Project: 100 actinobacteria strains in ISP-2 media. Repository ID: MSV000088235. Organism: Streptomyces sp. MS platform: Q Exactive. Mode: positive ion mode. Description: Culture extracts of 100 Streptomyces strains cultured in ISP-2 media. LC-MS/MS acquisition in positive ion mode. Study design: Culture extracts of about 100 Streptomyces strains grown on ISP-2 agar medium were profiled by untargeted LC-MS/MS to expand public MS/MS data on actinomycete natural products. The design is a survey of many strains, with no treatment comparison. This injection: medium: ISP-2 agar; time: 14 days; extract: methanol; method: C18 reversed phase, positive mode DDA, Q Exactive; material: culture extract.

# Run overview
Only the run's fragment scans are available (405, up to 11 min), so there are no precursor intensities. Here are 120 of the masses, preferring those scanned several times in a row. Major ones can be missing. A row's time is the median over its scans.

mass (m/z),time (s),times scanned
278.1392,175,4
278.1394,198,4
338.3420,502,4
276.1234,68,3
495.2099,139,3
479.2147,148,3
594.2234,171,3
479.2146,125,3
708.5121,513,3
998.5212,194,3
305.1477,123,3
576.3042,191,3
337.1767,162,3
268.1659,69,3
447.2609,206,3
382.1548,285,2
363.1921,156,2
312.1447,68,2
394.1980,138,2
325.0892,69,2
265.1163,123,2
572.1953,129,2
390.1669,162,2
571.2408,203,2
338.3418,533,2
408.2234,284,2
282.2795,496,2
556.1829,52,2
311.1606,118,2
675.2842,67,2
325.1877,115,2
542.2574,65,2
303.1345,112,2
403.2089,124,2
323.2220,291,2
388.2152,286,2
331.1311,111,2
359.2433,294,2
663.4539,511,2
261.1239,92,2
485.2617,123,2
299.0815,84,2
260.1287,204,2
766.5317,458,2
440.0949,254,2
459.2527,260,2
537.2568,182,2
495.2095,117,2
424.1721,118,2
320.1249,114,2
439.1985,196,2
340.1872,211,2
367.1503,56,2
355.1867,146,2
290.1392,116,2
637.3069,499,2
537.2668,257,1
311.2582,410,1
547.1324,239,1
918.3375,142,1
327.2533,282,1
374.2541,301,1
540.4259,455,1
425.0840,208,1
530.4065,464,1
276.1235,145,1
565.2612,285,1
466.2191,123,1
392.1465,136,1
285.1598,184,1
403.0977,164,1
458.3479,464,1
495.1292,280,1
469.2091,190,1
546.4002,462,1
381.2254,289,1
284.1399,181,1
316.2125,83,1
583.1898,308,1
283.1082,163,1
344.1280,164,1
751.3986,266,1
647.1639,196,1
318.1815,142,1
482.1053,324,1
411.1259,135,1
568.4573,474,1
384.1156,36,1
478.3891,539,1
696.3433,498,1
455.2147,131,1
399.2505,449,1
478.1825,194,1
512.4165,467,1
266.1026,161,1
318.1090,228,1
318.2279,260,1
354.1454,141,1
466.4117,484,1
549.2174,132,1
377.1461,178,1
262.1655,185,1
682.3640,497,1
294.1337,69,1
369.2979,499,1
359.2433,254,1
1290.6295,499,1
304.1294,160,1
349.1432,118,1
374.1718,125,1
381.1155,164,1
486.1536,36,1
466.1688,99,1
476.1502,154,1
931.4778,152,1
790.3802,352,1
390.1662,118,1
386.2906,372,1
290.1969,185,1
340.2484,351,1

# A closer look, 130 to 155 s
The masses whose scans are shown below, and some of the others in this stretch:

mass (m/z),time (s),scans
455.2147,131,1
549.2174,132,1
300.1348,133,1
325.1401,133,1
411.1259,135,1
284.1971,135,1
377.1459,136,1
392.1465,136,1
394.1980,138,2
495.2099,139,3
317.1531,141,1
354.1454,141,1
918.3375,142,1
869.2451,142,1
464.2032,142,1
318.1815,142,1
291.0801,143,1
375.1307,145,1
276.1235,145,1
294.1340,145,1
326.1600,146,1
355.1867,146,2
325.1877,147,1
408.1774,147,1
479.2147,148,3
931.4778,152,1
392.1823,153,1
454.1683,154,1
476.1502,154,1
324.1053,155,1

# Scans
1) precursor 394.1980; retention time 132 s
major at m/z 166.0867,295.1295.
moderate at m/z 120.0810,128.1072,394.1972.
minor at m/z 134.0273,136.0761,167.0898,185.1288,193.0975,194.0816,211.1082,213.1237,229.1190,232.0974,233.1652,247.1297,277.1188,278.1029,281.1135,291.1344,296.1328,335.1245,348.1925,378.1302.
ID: Likely formula C19H27N3O6 ([M+H]+, ion C19H28N3O6+).
Annotated peaks:
120.0810 C8H10N+
128.1072 C7H14NO+
136.0761 C8H10NO+
166.0867 C9H12NO2+
185.1288 C9H17N2O2+
193.0975 C10H13N2O2+
194.0816 C10H12NO3+
211.1082 C10H15N2O3+
213.1237 C10H17N2O3+
229.1190 C10H17N2O4+
232.0974 C13H14NO3+
233.1652 C14H21N2O+
247.1297 C10H19N2O5+
277.1188 C14H17N2O4+
278.1029 C14H16NO5+
281.1135 C13H17N2O5+
291.1344 C15H19N2O4+
295.1295 C14H19N2O5+ loss of C5H9NO
335.1245 C16H19N2O6+ loss of C3H9N
348.1925 C18H26N3O4+ loss of CH2O2
394.1972 precursor
Chance of each structure for C19H27N3O6 [M+H]+:
Val-Glu-Phe, CC(C)C(N)C(=O)NC(CCC(=O)O)C(=O)NC(Cc1ccccc1)C(=O)O (15%)
Asp-Leu-Phe, CC(C)CC(NC(=O)C(N)CC(=O)O)C(=O)NC(Cc1ccccc1)C(=O)O (8%)
Asp-Ile-Phe, CCC(C)C(NC(=O)C(N)CC(=O)O)C(=O)NC(Cc1ccccc1)C(=O)O (4%)
CCCC(N)C(=O)NC(CCC(=O)O)C(=O)NC(Cc1ccccc1)C(=O)O (in silico) (3%)
something else (70%)

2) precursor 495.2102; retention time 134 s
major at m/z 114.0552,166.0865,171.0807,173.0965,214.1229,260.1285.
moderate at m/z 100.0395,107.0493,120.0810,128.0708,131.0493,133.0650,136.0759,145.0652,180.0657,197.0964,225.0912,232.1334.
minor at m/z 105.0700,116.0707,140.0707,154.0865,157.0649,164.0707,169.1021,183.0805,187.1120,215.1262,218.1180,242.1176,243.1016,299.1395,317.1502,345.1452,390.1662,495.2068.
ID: Probably not a sample metabolite as such: calcium adduct ion, CaC18H37N3O10+.

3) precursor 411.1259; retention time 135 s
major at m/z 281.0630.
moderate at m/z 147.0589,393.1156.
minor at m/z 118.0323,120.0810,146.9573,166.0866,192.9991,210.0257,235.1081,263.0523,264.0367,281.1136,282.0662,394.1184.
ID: Neutral losses: H2O to 393.1156. Low-mass fragments fit 120.0810 C8H10N+.

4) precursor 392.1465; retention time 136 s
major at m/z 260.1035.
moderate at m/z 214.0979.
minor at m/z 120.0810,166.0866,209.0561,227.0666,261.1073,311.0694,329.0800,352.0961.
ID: Likely formula C18H21N3O7 ([M+H]+, ion C18H22N3O7+).
Annotated peaks:
120.0810 C8H10N+
166.0866 C9H12NO2+
209.0561 C9H9N2O4+
214.0979 C12H12N3O+
227.0666 C9H11N2O5+
260.1035 C13H14N3O3+
Chance of each structure for C18H21N3O7 [M+H]+:
O=C(NC(Cc1ccccc1)C(=O)O)c1cn(C2OC(CO)C(O)C2O)cn1 (in silico) (12%)
something else (88%)

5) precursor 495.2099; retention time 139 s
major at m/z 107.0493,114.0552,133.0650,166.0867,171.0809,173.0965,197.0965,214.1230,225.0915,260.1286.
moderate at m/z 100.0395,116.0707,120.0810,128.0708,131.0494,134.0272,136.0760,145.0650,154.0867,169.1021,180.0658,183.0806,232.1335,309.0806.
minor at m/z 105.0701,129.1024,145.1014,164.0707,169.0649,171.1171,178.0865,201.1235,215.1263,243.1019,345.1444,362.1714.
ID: Probably not a sample metabolite as such: calcium adduct ion, CaC18H37N3O10+.

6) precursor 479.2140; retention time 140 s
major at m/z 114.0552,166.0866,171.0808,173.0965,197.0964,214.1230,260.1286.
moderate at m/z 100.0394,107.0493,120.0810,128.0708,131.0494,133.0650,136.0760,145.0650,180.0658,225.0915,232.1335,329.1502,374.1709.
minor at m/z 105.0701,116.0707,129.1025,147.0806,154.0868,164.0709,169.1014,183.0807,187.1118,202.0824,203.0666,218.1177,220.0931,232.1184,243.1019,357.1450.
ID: Low-mass fragments fit 169.1014 C13H13+, 154.0868 C8H12NO2+, 136.0760 C8H10NO+, 129.1025 C6H13N2O+, 128.0708 C6H10NO2+, 120.0810 C8H10N+, 116.0707 C5H10NO2+, 114.0552 C5H8NO2+, 107.0493 C7H7O+, 105.0701 C8H9+, 100.0394 C4H6NO2+. Often a marker: 136.0760 (tyrosine immonium), 120.0810 (phenylalanine immonium); isomers are possible. Tentative formulas, best first: C22H31N4O8+ 0.10.

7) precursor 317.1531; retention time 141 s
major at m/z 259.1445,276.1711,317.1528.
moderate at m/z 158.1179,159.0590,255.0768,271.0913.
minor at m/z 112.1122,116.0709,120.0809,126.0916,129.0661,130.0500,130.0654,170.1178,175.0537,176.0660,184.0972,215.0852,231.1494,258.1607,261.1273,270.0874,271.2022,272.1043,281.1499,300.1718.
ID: Low-mass fragments fit 170.1178 C9H16NO2+, 158.1179 C8H16NO2+, 130.0500 C5H8NO3+, 129.0661 C5H9N2O2+, 126.0916 C7H12NO+, 116.0709 C5H10NO2+.

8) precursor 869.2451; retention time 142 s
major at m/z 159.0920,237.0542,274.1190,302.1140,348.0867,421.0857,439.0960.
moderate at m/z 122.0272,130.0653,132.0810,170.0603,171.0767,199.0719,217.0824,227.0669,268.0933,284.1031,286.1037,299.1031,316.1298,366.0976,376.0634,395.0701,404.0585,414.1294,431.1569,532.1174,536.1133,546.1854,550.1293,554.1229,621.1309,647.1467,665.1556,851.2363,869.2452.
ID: Neutral losses: H2O to 851.2363. Low-mass fragments fit 159.0920 C10H11N2+, 132.0810 C9H10N+, 130.0653 C9H8N+. Often a marker: 159.0920 (tryptophan immonium), 130.0653 (indole methylene); isomers are possible.

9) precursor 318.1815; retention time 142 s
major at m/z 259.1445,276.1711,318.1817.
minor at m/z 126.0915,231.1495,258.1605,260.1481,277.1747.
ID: Likely formula C17H23N3O3 ([M+H]+, ion C17H24N3O3+). Likely class: Carboxylic acids and derivatives.
Annotated peaks:
126.0915 C7H12NO+
231.1495 C14H19N2O+ loss of C3H5NO2
258.1605 C15H20N3O+ loss of C2H4O2
259.1445 C15H19N2O2+ loss of C2H5NO
276.1711 C15H22N3O2+ loss of C2H2O
318.1817 precursor
Chance of each structure for C17H23N3O3 [M+H]+:
CC(=O)NCCCCC1NC(=O)C(Cc2ccccc2)NC1=O (in silico) (17%)
something else (83%)

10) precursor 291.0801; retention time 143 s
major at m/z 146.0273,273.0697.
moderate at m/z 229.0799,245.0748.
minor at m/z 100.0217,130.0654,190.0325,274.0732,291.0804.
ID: Likely formula C14H14N2O3S ([M+H]+, ion C14H15N2O3S+).
Annotated peaks:
100.0217 C4H6NS+
130.0654 C9H8N+
146.0273 C5H8NO2S+
190.0325 C10H8NOS+
229.0799 C13H13N2S+ loss of CH2O3
245.0748 C13H13N2OS+ loss of CH2O2
273.0697 C14H13N2O2S+ loss of H2O
291.0804 precursor

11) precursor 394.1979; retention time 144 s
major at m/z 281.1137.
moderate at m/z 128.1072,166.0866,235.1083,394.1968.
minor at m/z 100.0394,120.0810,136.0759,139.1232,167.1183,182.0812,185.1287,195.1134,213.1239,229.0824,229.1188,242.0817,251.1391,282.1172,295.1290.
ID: Likely formula C19H27N3O6 ([M+H]+, ion C19H28N3O6+).
Annotated peaks:
100.0394 C4H6NO2+
120.0810 C8H10N+
128.1072 C7H14NO+
136.0759 C8H10NO+
139.1232 C8H15N2+
166.0866 C9H12NO2+
167.1183 C9H15N2O+
182.0812 C9H12NO3+
185.1287 C9H17N2O2+
195.1134 C10H15N2O2+
213.1239 C10H17N2O3+
229.0824 C9H13N2O5+
229.1188 C10H17N2O4+
235.1083 C12H15N2O3+
251.1391 C13H19N2O3+
281.1137 C13H17N2O5+
295.1290 C14H19N2O5+ loss of C5H9NO
394.1968 precursor

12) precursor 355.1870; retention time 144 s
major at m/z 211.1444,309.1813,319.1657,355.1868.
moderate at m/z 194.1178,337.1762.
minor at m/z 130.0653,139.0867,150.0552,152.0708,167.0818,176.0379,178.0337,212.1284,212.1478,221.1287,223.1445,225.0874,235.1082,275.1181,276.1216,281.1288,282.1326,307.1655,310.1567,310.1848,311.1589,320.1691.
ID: Likely formula C17H26N2O6 ([M+H]+, ion C17H27N2O6+).
Annotated peaks:
130.0653 C9H8N+
139.0867 C7H11N2O+
150.0552 C8H8NO2+
152.0708 C8H10NO2+
167.0818 C8H11N2O2+
178.0337 C5H8NO6+
194.1178 C11H16NO2+
211.1444 C11H19N2O2+
212.1284 C11H18NO3+
221.1287 C12H17N2O2+
223.1445 C12H19N2O2+
225.0874 C10H13N2O4+
235.1082 C12H15N2O3+
276.1216 C15H18NO4+
282.1326 C14H20NO5+ loss of C3H7NO
307.1655 C16H23N2O4+ loss of CH4O2
309.1813 C16H25N2O4+ loss of CH2O2
311.1589 C15H23N2O5+ loss of C2H4O
319.1657 C17H23N2O4+ loss of 2 H2O
337.1762 C17H25N2O5+ loss of H2O
355.1868 precursor
Chance of each structure for C17H26N2O6 [M+H]+:
CC(C)CC1C(=O)N2CCCC2C2(O)OC(C(=O)O)(C(C)C)C(=O)N12 (43%)
CC(C)(CO)C(O)C(=O)NCCC(=O)NCCc1ccc(O)c(O)c1 (3%)
something else (54%)

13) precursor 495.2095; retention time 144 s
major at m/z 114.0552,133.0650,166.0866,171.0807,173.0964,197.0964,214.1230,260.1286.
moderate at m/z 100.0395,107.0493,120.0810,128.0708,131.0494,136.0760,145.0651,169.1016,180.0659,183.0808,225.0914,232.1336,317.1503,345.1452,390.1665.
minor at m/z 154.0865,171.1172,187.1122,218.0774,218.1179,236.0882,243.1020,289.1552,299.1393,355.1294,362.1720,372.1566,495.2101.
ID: Probably not a sample metabolite as such: calcium adduct ion, CaC18H37N3O10+.

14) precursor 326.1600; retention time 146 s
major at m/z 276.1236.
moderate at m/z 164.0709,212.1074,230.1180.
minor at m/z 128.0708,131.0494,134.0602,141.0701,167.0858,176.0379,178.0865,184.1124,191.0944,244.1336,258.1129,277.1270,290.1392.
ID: Likely formula C16H23NO6 ([M+H]+, ion C16H24NO6+).
Annotated peaks:
128.0708 C6H10NO2+
131.0494 C9H7O+
134.0602 C8H8NO+
141.0701 C11H9+
164.0709 C9H10NO2+
167.0858 C13H11+
178.0865 C10H12NO2+
184.1124 C13H14N+
212.1074 C14H14NO+
230.1180 C14H16NO2+
244.1336 C15H18NO2+
258.1129 C15H16NO3+
276.1236 C15H18NO4+
290.1392 C16H20NO4+ loss of 2 H2O

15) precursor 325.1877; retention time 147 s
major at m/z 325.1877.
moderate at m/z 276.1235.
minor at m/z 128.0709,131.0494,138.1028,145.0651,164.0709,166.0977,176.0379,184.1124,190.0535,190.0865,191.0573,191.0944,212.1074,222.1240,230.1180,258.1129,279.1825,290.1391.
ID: Tentative composition C15H25N4O4+. This spectrum alone may not be enough to confirm it.

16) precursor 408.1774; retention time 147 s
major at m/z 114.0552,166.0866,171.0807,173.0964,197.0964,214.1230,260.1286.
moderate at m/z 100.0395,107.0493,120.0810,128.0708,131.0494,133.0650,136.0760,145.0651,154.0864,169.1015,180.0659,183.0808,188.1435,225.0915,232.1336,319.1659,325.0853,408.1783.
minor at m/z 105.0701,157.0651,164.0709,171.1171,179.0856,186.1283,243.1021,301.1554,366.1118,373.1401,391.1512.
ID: Tentative composition C19H26N3O7+. This ion alone may not settle the call.
Annotated peaks:
100.0395 C4H6NO2+
105.0701 C8H9+
107.0493 C7H7O+
114.0552 C5H8NO2+
120.0810 C8H10N+
128.0708 C6H10NO2+
131.0494 C9H7O+
133.0650 C9H9O+
136.0760 C8H10NO+
145.0651 C10H9O+
154.0864 C8H12NO2+
157.0651 C11H9O+
164.0709 C9H10NO2+
166.0866 C9H12NO2+
169.1015 C13H13+
171.0807 C12H11O+
171.1171 C13H15+
173.0964 C12H13O+
179.0856 C14H11+
180.0659 C9H10NO3+
183.0808 C13H11O+
186.1283 C13H16N+
188.1435 C13H18N+
197.0964 C14H13O+
214.1230 C14H16NO+
225.0915 C15H13O2+
232.1336 C14H18NO2+
243.1021 C15H15O3+
260.1286 C15H18NO3+
301.1554 C17H21N2O3+
319.1659 C17H23N2O4+ loss of C2H3NO3
373.1401 C19H21N2O6+ loss of H2O + NH3
391.1512 C19H23N2O7+ loss of NH3
408.1783 precursor

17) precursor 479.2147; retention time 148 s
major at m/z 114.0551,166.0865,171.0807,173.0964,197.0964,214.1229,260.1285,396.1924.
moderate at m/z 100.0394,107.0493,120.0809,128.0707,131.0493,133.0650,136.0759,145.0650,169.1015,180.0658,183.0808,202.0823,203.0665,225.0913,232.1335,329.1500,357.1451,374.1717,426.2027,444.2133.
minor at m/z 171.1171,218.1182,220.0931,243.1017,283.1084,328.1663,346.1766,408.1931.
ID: Low-mass fragments fit 171.1171 C13H15+, 169.1015 C13H13+, 136.0759 C8H10NO+, 128.0707 C6H10NO2+, 120.0809 C8H10N+, 114.0551 C5H8NO2+, 107.0493 C7H7O+, 100.0394 C4H6NO2+. Often a marker: 136.0759 (tyrosine immonium), 120.0809 (phenylalanine immonium); isomers are possible.

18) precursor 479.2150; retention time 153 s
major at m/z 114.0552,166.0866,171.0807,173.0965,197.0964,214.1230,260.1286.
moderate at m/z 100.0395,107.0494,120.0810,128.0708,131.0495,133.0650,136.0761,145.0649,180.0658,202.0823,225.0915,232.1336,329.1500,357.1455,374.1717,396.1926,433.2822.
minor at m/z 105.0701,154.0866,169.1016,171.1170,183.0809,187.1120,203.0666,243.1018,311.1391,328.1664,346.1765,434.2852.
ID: Low-mass fragments fit 171.1170 C13H15+, 169.1016 C13H13+, 154.0866 C8H12NO2+, 136.0761 C8H10NO+, 128.0708 C6H10NO2+, 120.0810 C8H10N+, 114.0552 C5H8NO2+, 107.0494 C7H7O+, 105.0701 C8H9+, 100.0395 C4H6NO2+. Often a marker: 136.0761 (tyrosine immonium), 120.0810 (phenylalanine immonium); isomers are possible.

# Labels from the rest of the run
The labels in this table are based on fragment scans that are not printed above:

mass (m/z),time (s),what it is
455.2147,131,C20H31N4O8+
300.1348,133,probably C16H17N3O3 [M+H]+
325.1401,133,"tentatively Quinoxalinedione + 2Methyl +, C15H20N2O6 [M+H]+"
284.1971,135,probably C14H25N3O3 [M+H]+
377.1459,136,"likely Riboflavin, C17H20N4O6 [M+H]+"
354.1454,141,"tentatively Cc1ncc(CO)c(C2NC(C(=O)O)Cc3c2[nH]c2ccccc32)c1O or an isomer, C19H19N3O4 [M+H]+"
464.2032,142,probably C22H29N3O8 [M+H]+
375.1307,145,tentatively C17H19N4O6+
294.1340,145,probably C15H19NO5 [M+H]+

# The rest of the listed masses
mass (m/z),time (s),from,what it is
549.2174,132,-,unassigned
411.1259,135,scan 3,unassigned
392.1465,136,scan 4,probably C18H21N3O7 [M+H]+
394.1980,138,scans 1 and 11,probably C19H27N3O6 [M+H]+
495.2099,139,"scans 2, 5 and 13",probably a calcium adduct ion
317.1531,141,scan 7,unassigned
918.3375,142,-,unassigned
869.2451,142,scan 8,unassigned
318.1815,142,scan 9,probably C17H23N3O3 [M+H]+
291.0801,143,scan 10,probably C14H14N2O3S [M+H]+
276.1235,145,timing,probably [M+H-H2O]+ of the molecule that gives 294.1340 (C15H19NO5)
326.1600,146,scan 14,probably C16H23NO6 [M+H]+
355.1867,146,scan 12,probably C17H26N2O6 [M+H]+
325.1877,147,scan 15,tentatively C15H25N4O4+
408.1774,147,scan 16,tentatively C19H26N3O7+
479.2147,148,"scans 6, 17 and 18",unassigned
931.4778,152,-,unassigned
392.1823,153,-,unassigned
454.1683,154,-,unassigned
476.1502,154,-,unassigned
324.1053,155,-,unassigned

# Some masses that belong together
- At 145 s, 2 masses probably come from one molecule, C15H19NO5: 294.1340 [M+H]+ and 276.1235 [M+H-H2O]+.